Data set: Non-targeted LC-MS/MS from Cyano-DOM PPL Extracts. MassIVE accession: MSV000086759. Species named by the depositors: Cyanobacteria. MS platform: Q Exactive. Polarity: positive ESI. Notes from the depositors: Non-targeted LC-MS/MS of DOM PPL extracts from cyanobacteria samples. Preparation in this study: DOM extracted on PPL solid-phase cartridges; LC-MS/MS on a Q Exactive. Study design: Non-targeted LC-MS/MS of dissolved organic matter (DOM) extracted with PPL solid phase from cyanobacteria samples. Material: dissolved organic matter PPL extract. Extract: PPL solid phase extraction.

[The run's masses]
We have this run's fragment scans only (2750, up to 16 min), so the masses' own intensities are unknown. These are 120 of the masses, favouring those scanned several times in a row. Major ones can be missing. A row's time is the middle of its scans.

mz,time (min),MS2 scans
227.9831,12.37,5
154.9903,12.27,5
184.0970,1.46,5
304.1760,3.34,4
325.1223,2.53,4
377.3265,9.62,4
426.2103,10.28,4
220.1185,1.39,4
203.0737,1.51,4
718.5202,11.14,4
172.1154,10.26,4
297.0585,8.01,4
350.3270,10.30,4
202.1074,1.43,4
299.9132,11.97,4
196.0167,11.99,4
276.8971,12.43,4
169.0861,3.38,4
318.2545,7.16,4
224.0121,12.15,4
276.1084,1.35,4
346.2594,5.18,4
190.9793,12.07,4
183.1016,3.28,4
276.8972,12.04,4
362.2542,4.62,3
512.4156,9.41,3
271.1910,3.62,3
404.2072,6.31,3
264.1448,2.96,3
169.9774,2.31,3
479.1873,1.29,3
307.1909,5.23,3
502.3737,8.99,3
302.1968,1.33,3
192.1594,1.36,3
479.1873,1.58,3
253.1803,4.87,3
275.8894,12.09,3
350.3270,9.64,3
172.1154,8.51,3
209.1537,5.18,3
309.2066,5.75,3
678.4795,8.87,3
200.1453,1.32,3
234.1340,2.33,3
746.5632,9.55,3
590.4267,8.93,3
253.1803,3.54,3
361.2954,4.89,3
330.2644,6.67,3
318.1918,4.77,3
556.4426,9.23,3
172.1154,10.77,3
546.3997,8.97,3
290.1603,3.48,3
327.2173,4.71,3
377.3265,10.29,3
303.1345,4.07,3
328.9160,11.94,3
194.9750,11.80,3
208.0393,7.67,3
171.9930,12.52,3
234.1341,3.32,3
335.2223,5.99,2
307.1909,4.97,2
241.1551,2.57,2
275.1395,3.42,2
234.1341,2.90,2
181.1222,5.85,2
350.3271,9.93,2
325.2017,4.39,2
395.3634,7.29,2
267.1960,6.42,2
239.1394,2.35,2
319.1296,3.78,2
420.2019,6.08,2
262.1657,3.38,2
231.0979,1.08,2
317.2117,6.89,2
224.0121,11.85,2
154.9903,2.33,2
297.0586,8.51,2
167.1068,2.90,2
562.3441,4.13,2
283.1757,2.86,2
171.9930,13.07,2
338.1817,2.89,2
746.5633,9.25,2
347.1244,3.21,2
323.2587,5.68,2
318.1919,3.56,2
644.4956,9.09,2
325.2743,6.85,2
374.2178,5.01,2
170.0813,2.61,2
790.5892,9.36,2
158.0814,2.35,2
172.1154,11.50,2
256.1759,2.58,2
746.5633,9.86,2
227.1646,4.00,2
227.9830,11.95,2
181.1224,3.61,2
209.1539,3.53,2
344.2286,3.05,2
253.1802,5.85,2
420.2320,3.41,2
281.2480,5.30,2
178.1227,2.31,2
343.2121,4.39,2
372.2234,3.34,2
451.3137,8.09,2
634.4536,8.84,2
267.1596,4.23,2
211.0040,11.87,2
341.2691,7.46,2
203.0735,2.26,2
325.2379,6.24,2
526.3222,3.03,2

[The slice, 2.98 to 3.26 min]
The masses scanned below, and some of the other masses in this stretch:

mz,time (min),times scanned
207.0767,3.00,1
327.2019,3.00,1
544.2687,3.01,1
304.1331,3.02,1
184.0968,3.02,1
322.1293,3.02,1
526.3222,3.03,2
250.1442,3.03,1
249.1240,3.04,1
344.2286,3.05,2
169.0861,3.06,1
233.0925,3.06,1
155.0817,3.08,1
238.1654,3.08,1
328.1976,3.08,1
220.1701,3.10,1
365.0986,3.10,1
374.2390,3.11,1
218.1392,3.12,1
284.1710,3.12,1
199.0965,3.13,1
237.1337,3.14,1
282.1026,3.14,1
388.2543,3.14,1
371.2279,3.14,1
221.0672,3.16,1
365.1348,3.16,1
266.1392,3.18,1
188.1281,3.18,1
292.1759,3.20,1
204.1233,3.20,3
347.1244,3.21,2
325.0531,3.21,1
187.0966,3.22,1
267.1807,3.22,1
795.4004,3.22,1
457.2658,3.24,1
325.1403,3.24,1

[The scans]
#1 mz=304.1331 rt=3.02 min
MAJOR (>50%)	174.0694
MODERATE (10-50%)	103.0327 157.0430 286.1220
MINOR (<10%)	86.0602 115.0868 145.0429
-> Likely formula C12H21N3O4S ([M+H]+, ion C12H22N3O4S+). Estimated probability 0.97.
Annotated peaks: m/z 86.0602 C4H8NO+; m/z 103.0327 C3H7N2S+; m/z 145.0429 C5H9N2OS+ loss of C7H13NO3; m/z 157.0430 C6H9N2OS+ loss of C6H13NO3; m/z 174.0694 C6H12N3OS+ loss of C6H10O3; m/z 286.1220 C12H20N3O3S+ loss of H2O

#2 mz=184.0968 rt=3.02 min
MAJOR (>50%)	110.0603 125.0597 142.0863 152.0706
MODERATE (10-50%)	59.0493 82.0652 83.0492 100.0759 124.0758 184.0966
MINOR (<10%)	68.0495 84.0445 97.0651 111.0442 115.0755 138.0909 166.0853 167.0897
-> Composition C9H14NO3+; not identified further. Estimated probability 0.99.
Annotated peaks: m/z 59.0493 C3H7O+ loss of C6H7NO2; m/z 82.0652 C5H8N+ loss of C4H6O3; m/z 83.0492 C5H7O+ loss of C4H7NO2; m/z 97.0651 C6H9O+ loss of C3H5NO2; m/z 100.0759 C5H10NO+ loss of C4H4O2; m/z 110.0603 C6H8NO+ loss of C3H6O2; m/z 124.0758 C7H10NO+ loss of C2H4O2; m/z 125.0597 C7H9O2+ loss of C2H5NO; m/z 142.0863 C7H12NO2+ loss of C2H2O; m/z 152.0706 C8H10NO2+ loss of CH4O; m/z 184.0966 precursor

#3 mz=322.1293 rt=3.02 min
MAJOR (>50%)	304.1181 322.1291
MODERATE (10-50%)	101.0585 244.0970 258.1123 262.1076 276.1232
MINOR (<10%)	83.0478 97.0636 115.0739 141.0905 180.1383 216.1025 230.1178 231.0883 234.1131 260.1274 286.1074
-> Likely formula C16H19NO6 ([M+H]+, ion C16H20NO6+). Estimated probability 0.81.
Annotated peaks: m/z 216.1025 C13H14NO2+ loss of C3H6O4; m/z 230.1178 C14H16NO2+ loss of C2H4O4; m/z 244.0970 C14H14NO3+ loss of C2H6O3; m/z 258.1123 C15H16NO3+ loss of CH2O2 + H2O; m/z 260.1274 C15H18NO3+ loss of CH2O3; m/z 262.1076 C14H16NO4+ loss of C2H4O2; m/z 276.1232 C15H18NO4+ loss of CH2O2; m/z 286.1074 C16H16NO4+ loss of 2 H2O; m/z 304.1181 C16H18NO5+ loss of H2O; m/z 322.1291 precursor

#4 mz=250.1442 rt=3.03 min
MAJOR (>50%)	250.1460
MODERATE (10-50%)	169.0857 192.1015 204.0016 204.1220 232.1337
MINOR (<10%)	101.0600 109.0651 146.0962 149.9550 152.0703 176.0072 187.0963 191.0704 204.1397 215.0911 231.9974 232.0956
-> Formula candidates: C14H20NO3+ 0.90. Top candidate: [M+H]+ of C14H19NO3. Under C14H20NO3+: fragments: 232.1337 C14H18NO2+, 192.1015 C11H14NO2+, 191.0704 C11H11O3+, 169.0857 C9H13O3+, 152.0703 C8H10NO2+, 146.0962 C10H12N+, 109.0651 C7H9O+, 101.0600 C5H9O2+. Neutral losses: H2O to 232.1337, CH2O2 to 204.1397, C3H9N to 191.0704.

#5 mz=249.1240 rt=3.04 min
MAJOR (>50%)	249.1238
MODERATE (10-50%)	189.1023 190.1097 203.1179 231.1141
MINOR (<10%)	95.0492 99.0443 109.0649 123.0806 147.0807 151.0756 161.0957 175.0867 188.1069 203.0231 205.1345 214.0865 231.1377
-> Composition C13H17N2O3+; not identified further. Estimated probability 0.99.
Annotated peaks: m/z 95.0492 C6H7O+ loss of C7H10N2O2; m/z 109.0649 C7H9O+ loss of C6H8N2O2; m/z 123.0806 C8H11O+ loss of C5H6N2O2; m/z 151.0756 C9H11O2+ loss of C4H6N2O; m/z 161.0957 C11H13O+ loss of C2H4N2O2; m/z 175.0867 C10H11N2O+ loss of C3H6O2; m/z 188.1069 C12H14NO+ loss of CH3NO2; m/z 189.1023 C11H13N2O+ loss of C2H4O2; m/z 190.1097 C11H14N2O+•; m/z 203.1179 C12H15N2O+ loss of CH2O2; m/z 205.1345 C12H17N2O+ loss of CO2; m/z 214.0865 C13H12NO2+ loss of H2O + NH3; m/z 231.1141 C13H15N2O2+ loss of H2O; m/z 249.1238 precursor

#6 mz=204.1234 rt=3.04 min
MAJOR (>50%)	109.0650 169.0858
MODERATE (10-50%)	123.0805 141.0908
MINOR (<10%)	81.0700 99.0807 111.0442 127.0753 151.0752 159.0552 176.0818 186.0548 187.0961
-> Composition C9H18NO4+; not identified further. Estimated probability 1.00.
Annotated peaks: m/z 81.0700 C6H9+ loss of C3H9NO4; m/z 109.0650 C7H9O+; m/z 111.0442 C6H7O2+; m/z 123.0805 C8H11O+; m/z 127.0753 C7H11O2+ loss of C2H7NO2; m/z 141.0908 C8H13O2+ loss of CH5NO2; m/z 169.0858 C9H13O3+ loss of H2O + NH3; m/z 187.0961 C9H15O4+ loss of NH3

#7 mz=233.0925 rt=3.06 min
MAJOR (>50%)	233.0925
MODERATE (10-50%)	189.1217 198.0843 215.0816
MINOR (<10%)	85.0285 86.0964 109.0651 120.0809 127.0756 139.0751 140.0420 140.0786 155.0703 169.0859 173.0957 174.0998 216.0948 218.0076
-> [M+H]+ of C12H12N2O3; a weak lead is nalidixic acid, CCn1cc(C(=O)O)c(=O)c2ccc(C)nc21 or something close to it. Estimated probability 0.69.
Annotated peaks: m/z 85.0285 C4H5O2+ loss of C8H8N2O; m/z 109.0651 C7H9O+ loss of C5H4N2O2; m/z 139.0751 C8H11O2+ loss of C4H2N2O; m/z 155.0703 C8H11O3+ loss of C4H2N2; m/z 215.0816 C12H11N2O2+ loss of H2O; m/z 233.0925 precursor
Structure candidates for C12H12N2O3 [M+H]+, most likely first: nalidixic acid, CCn1cc(C(=O)O)c(=O)c2ccc(C)nc21 (0.25); none of these (0.75)

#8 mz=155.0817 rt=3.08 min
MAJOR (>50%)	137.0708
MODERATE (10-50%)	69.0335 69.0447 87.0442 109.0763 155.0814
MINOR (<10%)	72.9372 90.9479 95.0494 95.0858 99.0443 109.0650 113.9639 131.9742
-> Likely formula C7H10N2O2 ([M+H]+, ion C7H11N2O2+). Estimated probability 0.99.
Annotated peaks: m/z 69.0335 C4H5O+ loss of C3H6N2O; m/z 69.0447 C3H5N2+ loss of C4H6O2; m/z 87.0442 C4H7O2+ loss of C3H4N2; m/z 99.0443 C5H7O2+ loss of C2H4N2; m/z 109.0763 C6H9N2+ loss of CH2O2; m/z 137.0708 C7H9N2O+ loss of H2O; m/z 155.0814 precursor
Structure candidates for C7H10N2O2 [M+H]+, most likely first: 4-pyrazol-1-ylbutanoic acid, O=C(O)CCCn1cccn1 (0.45); none of these (0.55)

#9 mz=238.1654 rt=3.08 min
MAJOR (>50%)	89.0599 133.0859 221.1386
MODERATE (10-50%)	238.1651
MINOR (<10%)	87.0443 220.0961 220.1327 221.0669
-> Composition C10H24NO5+; not identified further. Estimated probability 1.00.
Annotated peaks: m/z 89.0599 C4H9O2+ loss of C6H15NO3; m/z 133.0859 C6H13O3+ loss of C4H11NO2; m/z 221.1386 C10H21O5+ loss of NH3; m/z 238.1651 precursor

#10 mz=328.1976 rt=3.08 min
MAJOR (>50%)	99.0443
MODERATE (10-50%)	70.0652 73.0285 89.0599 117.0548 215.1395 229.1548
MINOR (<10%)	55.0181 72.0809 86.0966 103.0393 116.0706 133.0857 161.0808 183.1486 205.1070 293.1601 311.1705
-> Likely formula C13H26O8 ([M+NH4]+, ion C13H30NO8+). Estimated probability 0.92.
Annotated peaks: m/z 73.0285 C3H5O2+; m/z 89.0599 C4H9O2+; m/z 99.0443 C5H7O2+; m/z 103.0393 C4H7O3+; m/z 117.0548 C5H9O3+; m/z 133.0857 C6H13O3+ loss of C7H17NO5; m/z 161.0808 C7H13O4+; m/z 293.1601 C13H25O7+ loss of H2O + NH3; m/z 311.1705 C13H27O8+ loss of NH3
Structure candidates for C13H26O8 [M+NH4]+, most likely first: O=C(O)CCOCCOCCOCCOCCOCCO (0.18); O=C(CCOCCOCCOCCOCCO)OCCO (in silico) (0.14); O=C(CCOCCO)OCCOCCOCCOCCO (in silico) (0.03); none of these (0.65)

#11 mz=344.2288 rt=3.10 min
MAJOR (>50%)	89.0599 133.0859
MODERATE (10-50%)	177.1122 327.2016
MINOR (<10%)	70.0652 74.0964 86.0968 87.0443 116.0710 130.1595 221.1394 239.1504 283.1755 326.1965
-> Best structure, with high confidence: heptaethylene glycol, OCCOCCOCCOCCOCCOCCOCCO (C14H30O8, [M+NH4]+). Estimated probability 0.94.
Annotated peaks: m/z 87.0443 C4H7O2+; m/z 89.0599 C4H9O2+ (*CCOCCO); m/z 133.0859 C6H13O3+ (*CCOCCOCCO); m/z 177.1122 C8H17O4+ (*CCOCCOCCOCCO); m/z 327.2016 C14H31O8+ loss of NH3
Structure candidates for C14H30O8 [M+NH4]+, most likely first: heptaethylene glycol, OCCOCCOCCOCCOCCOCCOCCO (0.94); none of these (0.06)

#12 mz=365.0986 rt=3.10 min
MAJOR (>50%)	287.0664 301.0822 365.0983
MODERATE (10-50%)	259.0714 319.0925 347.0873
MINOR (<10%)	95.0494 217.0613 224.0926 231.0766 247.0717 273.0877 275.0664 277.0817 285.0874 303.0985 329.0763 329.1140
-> Likely formula C16H16N2O8 ([M+H]+, ion C16H17N2O8+). Estimated probability 0.81.
Annotated peaks: m/z 217.0613 C11H9N2O3+ loss of C5H8O5; m/z 231.0766 C12H11N2O3+ loss of C4H6O5; m/z 259.0714 C13H11N2O4+ loss of C3H6O4; m/z 273.0877 C14H13N2O4+ loss of C2H4O4; m/z 287.0664 C14H11N2O5+ loss of C2H6O3; m/z 301.0822 C15H13N2O5+ loss of CH2O2 + H2O; m/z 319.0925 C15H15N2O6+ loss of CH2O2; m/z 329.0763 C16H13N2O6+ loss of 2 H2O; m/z 347.0873 C16H15N2O7+ loss of H2O; m/z 365.0983 precursor

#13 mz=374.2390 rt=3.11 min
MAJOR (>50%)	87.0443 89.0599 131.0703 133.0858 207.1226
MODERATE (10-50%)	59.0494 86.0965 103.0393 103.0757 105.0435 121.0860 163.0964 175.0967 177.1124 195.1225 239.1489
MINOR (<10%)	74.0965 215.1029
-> Likely formula C15H32O9 ([M+NH4]+, ion C15H36NO9+). Estimated probability 0.90.
Annotated peaks: m/z 59.0494 C3H7O+; m/z 87.0443 C4H7O2+; m/z 89.0599 C4H9O2+; m/z 103.0393 C4H7O3+; m/z 103.0757 C5H11O2+; m/z 121.0860 C5H13O3+; m/z 131.0703 C6H11O3+; m/z 133.0858 C6H13O3+; m/z 163.0964 C7H15O4+; m/z 175.0967 C8H15O4+; m/z 177.1124 C8H17O4+; m/z 195.1225 C8H19O5+ loss of C7H17NO4; m/z 239.1489 C10H23O6+ loss of C5H13NO3
Structure candidates for C15H32O9 [M+NH4]+, most likely first: OCCOCCOCCOCCOCCOCCOCC(O)CO (0.16); none of these (0.84)

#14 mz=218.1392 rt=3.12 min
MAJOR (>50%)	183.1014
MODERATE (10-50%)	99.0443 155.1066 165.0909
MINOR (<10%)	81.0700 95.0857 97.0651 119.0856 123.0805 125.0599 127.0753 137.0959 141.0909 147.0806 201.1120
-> Likely formula C10H16O4 ([M+NH4]+, ion C10H20NO4+). Estimated probability 0.99.
Annotated peaks: m/z 99.0443 C5H7O2+ loss of C5H13NO2; m/z 123.0805 C8H11O+; m/z 127.0753 C7H11O2+ loss of C3H9NO2; m/z 137.0959 C9H13O+; m/z 141.0909 C8H13O2+ loss of C2H7NO2; m/z 155.1066 C9H15O2+ loss of CH5NO2; m/z 165.0909 C10H13O2+ loss of 2 H2O + NH3; m/z 183.1014 C10H15O3+ loss of H2O + NH3
Structure candidates for C10H16O4 [M+NH4]+, most likely first: 6,9-dioxo-decanoic acid, CC(=O)CCC(=O)CCCCC(=O)O (0.22); none of these (0.78)

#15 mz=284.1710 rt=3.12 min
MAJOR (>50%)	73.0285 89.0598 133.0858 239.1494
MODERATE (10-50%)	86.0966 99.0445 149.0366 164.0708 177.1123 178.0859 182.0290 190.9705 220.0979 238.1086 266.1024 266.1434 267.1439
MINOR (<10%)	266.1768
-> Likely formula C11H22O7 ([M+NH4]+, ion C11H26NO7+). Estimated probability 0.95.
Annotated peaks: m/z 73.0285 C3H5O2+; m/z 89.0598 C4H9O2+ loss of C7H17NO5; m/z 99.0445 C5H7O2+; m/z 133.0858 C6H13O3+ loss of C5H13NO4; m/z 177.1123 C8H17O4+ loss of C3H9NO3; m/z 239.1494 C10H23O6+ loss of CH3NO; m/z 267.1439 C11H23O7+ loss of NH3

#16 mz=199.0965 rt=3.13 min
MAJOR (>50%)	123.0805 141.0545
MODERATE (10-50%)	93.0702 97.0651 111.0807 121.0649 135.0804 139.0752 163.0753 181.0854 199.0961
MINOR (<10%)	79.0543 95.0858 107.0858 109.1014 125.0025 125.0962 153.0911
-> Likely formula C10H14O4 ([M+H]+, ion C10H15O4+). Estimated probability 0.77.
Annotated peaks: m/z 93.0702 C7H9+ loss of C3H6O4; m/z 95.0858 C7H11+ loss of C3H4O4; m/z 97.0651 C6H9O+ loss of C4H6O3; m/z 107.0858 C8H11+ loss of C2H4O4; m/z 111.0807 C7H11O+ loss of C3H4O3; m/z 121.0649 C8H9O+ loss of C2H6O3; m/z 123.0805 C8H11O+ loss of C2H4O3; m/z 125.0962 C8H13O+ loss of C2H2O3; m/z 135.0804 C9H11O+ loss of CH2O2 + H2O; m/z 139.0752 C8H11O2+ loss of C2H4O2; m/z 141.0545 C7H9O3+ loss of C3H6O; m/z 153.0911 C9H13O2+ loss of CH2O2; m/z 163.0753 C10H11O2+ loss of 2 H2O; m/z 181.0854 C10H13O3+ loss of H2O; m/z 199.0961 precursor

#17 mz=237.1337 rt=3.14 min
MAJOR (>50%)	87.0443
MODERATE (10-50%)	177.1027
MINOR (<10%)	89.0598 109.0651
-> Likely formula C10H20O6 ([M+H]+, ion C10H21O6+). Estimated probability 0.98.
Annotated peaks: m/z 87.0443 C4H7O2+ loss of C6H14O4; m/z 109.0651 C7H9O+
Structure candidates for C10H20O6 [M+H]+, most likely first: 2-[2-[2-(2-hydroxyethoxy)ethoxy]ethoxy]ethyl acetate, CC(=O)OCCOCCOCCOCCO (in silico) (0.13); none of these (0.87)

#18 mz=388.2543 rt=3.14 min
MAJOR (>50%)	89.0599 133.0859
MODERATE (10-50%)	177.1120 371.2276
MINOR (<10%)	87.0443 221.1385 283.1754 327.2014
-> Best structure, with high confidence: Octaethylene glycol, OCCOCCOCCOCCOCCOCCOCCOCCO (C16H34O9, [M+NH4]+). Estimated probability 0.92.
Annotated peaks: m/z 89.0599 C4H9O2+ (*CCOCCO); m/z 133.0859 C6H13O3+ (*CCOCCOCCO); m/z 177.1120 C8H17O4+ (*CCOCCOCCOCCO); m/z 371.2276 C16H35O9+ loss of NH3
Structure candidates for C16H34O9 [M+NH4]+, most likely first: Octaethylene glycol, OCCOCCOCCOCCOCCOCCOCCOCCO (0.92); none of these (0.08)

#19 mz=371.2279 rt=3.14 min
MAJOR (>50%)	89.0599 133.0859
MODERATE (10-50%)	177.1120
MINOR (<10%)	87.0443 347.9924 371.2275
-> Appears at about the same time as scan 18, and together they fit one molecule, C16H34O9, as [M+NH4]+ there and [M+H]+ here. Best structure, with high confidence: Octaethylene glycol, OCCOCCOCCOCCOCCOCCOCCOCCO (C16H34O9, [M+H]+). Estimated probability 0.92. Likely class: Organooxygen compounds.
Annotated peaks: m/z 89.0599 C4H9O2+ (*CCOCCO); m/z 133.0859 C6H13O3+ (*CCOCCOCCO); m/z 177.1120 C8H17O4+ (*CCOCCOCCOCCO); m/z 371.2275 precursor
Structure candidates for C16H34O9 [M+H]+, most likely first: Octaethylene glycol, OCCOCCOCCOCCOCCOCCOCCOCCO (0.92); none of these (0.08)

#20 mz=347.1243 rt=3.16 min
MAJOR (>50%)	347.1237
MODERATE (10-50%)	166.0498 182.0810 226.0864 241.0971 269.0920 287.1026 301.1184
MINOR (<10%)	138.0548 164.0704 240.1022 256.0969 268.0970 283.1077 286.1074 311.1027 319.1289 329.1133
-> Composition C17H19N2O6+; not identified further. Estimated probability 1.00.
Annotated peaks: m/z 138.0548 C7H8NO2+; m/z 164.0704 C9H10NO2+ loss of C8H9NO4; m/z 166.0498 C8H8NO3+ loss of C9H11NO3; m/z 182.0810 C9H12NO3+ loss of C8H7NO3; m/z 226.0864 C14H12NO2+ loss of C3H7NO4; m/z 240.1022 C15H14NO2+ loss of C2H5NO4; m/z 241.0971 C14H13N2O2+ loss of C3H6O4; m/z 256.0969 C15H14NO3+ loss of C2H5NO3; m/z 268.0970 C16H14NO3+ loss of CH5NO3; m/z 269.0920 C15H13N2O3+ loss of C2H6O3; m/z 283.1077 C16H15N2O3+ loss of CH2O2 + H2O; m/z 286.1074 C16H16NO4+ loss of CH3NO2; m/z 287.1026 C15H15N2O4+ loss of C2H4O2; m/z 301.1184 C16H17N2O4+ loss of CH2O2; m/z 311.1027 C17H15N2O4+ loss of 2 H2O; m/z 319.1289 C16H19N2O5+ loss of CO; m/z 329.1133 C17H17N2O5+ loss of H2O; m/z 347.1237 precursor

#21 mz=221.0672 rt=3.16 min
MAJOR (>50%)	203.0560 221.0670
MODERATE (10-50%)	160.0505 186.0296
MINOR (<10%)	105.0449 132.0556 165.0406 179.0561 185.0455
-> [M+H]+, C9H8N4O3, CCC(=O)c1cnc2[nH]c(=O)[nH]c(=O)c2n1, 6-propionylpteridine-2,4(1H,3H)-dione [level 2].
Annotated peaks: m/z 105.0449 C6H5N2+ loss of C3H4N2O3; m/z 132.0556 C7H6N3+ loss of C2H3NO3; m/z 160.0505 C8H6N3O+ loss of CH3NO2; m/z 165.0406 C6H5N4O2+ (*c1cnc2[nH]c(=O)[nH]c(=O)c2n1); m/z 179.0561 C7H7N4O2+ loss of C2H2O; m/z 185.0455 C9H5N4O+ loss of 2 H2O; m/z 203.0560 C9H7N4O2+ loss of H2O; m/z 221.0670 precursor

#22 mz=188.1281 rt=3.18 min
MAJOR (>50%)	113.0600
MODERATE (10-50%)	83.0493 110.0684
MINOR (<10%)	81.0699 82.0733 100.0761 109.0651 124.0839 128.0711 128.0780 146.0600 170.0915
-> Likely formula C9H14O3 ([M+NH4]+, ion C9H18NO3+). Estimated probability 0.90.
Annotated peaks: m/z 83.0493 C5H7O+ loss of C4H11NO2; m/z 109.0651 C7H9O+; m/z 113.0600 C6H9O2+ loss of C3H9NO

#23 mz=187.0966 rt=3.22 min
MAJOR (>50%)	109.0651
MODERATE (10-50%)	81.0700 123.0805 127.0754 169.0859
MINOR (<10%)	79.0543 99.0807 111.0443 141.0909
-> Likely formula C9H14O4 ([M+H]+, ion C9H15O4+). Estimated probability 0.89.
Annotated peaks: m/z 81.0700 C6H9+ loss of C3H6O4; m/z 99.0807 C6H11O+ loss of C3H4O3; m/z 109.0651 C7H9O+ loss of C2H6O3; m/z 111.0443 C6H7O2+ loss of C3H8O2; m/z 123.0805 C8H11O+ loss of CH2O2 + H2O; m/z 127.0754 C7H11O2+ loss of C2H4O2; m/z 141.0909 C8H13O2+ loss of CH2O2; m/z 169.0859 C9H13O3+ loss of H2O

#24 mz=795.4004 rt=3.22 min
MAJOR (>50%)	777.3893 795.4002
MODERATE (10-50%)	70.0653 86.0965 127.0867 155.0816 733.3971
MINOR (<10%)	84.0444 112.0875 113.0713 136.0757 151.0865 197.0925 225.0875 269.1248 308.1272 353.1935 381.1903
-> Neutral losses: H2O to 777.3893. Fragments with one fitting formula: 155.0816 C7H11N2O2+, 151.0865 C8H11N2O+, 136.0757 C8H10NO+, 127.0867 C6H11N2O+, 113.0713 C5H9N2O+, 86.0965 C5H12N+, 84.0444 C4H6NO+, 70.0653 C4H8N+.

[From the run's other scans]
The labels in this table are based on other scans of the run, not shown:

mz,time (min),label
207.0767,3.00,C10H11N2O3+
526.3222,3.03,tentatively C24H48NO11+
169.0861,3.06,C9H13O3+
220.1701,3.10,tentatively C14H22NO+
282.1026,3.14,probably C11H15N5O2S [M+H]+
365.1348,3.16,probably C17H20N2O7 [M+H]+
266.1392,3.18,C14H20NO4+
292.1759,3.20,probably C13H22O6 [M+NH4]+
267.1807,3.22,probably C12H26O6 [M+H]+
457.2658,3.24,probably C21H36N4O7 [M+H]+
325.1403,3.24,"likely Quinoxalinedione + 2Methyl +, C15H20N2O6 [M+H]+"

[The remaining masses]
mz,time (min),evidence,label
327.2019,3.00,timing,"probably [M+H]+ of the molecule that gives 344.2286 (heptaethylene glycol), usually a lab contaminant"
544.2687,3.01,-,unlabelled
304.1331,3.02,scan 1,probably C12H21N3O4S [M+H]+
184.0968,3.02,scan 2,C9H14NO3+
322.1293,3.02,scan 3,probably C16H19NO6 [M+H]+
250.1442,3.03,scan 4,unlabelled
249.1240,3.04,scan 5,C13H17N2O3+
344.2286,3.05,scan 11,"heptaethylene glycol, C14H30O8 [M+NH4]+, usually a lab contaminant"
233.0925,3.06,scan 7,"tentatively nalidixic acid or an isomer, C12H12N2O3 [M+H]+"
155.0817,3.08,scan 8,probably C7H10N2O2 [M+H]+
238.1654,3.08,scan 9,C10H24NO5+
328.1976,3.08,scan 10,probably C13H26O8 [M+NH4]+
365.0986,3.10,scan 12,probably C16H16N2O8 [M+H]+
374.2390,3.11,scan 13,probably C15H32O9 [M+NH4]+
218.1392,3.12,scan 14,probably C10H16O4 [M+NH4]+
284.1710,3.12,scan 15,probably C11H22O7 [M+NH4]+
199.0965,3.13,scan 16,probably C10H14O4 [M+H]+
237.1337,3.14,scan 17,probably C10H20O6 [M+H]+
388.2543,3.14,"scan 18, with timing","probably [M+NH4]+ of the molecule that gives 371.2279 (Octaethylene glycol), usually a lab contaminant"
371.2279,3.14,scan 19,"Octaethylene glycol, C16H34O9 [M+H]+, usually a lab contaminant"
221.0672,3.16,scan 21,"putatively 6-propionylpteridine-2,4(1H,3H)-dione, C9H8N4O3 [M+H]+"
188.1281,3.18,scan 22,probably C9H14O3 [M+NH4]+
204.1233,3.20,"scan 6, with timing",probably [M+NH4]+ of the molecule that gives 187.0966 (C9H14O4)
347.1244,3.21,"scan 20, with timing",probably [M+H-H2O]+ of the molecule that gives 365.1348 (C17H20N2O7)
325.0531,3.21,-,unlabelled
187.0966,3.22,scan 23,probably C9H14O4 [M+H]+
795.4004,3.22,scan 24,unlabelled

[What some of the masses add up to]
- At 3.05 min, 2 masses probably come from one molecule, heptaethylene glycol (C14H30O8), usually a lab contaminant: 344.2286 [M+NH4]+ and 327.2019 [M+H]+.
- At 3.14 min, 2 masses probably come from one molecule, Octaethylene glycol (C16H34O9), usually a lab contaminant: 371.2279 [M+H]+ and 388.2543 [M+NH4]+.
- At 3.16 min, 2 masses probably come from one molecule, C17H20N2O7: 365.1348 [M+H]+ and 347.1244 [M+H-H2O]+.
- At 3.22 min, 2 masses probably come from one molecule, C9H14O4: 187.0966 [M+H]+ and 204.1233 [M+NH4]+.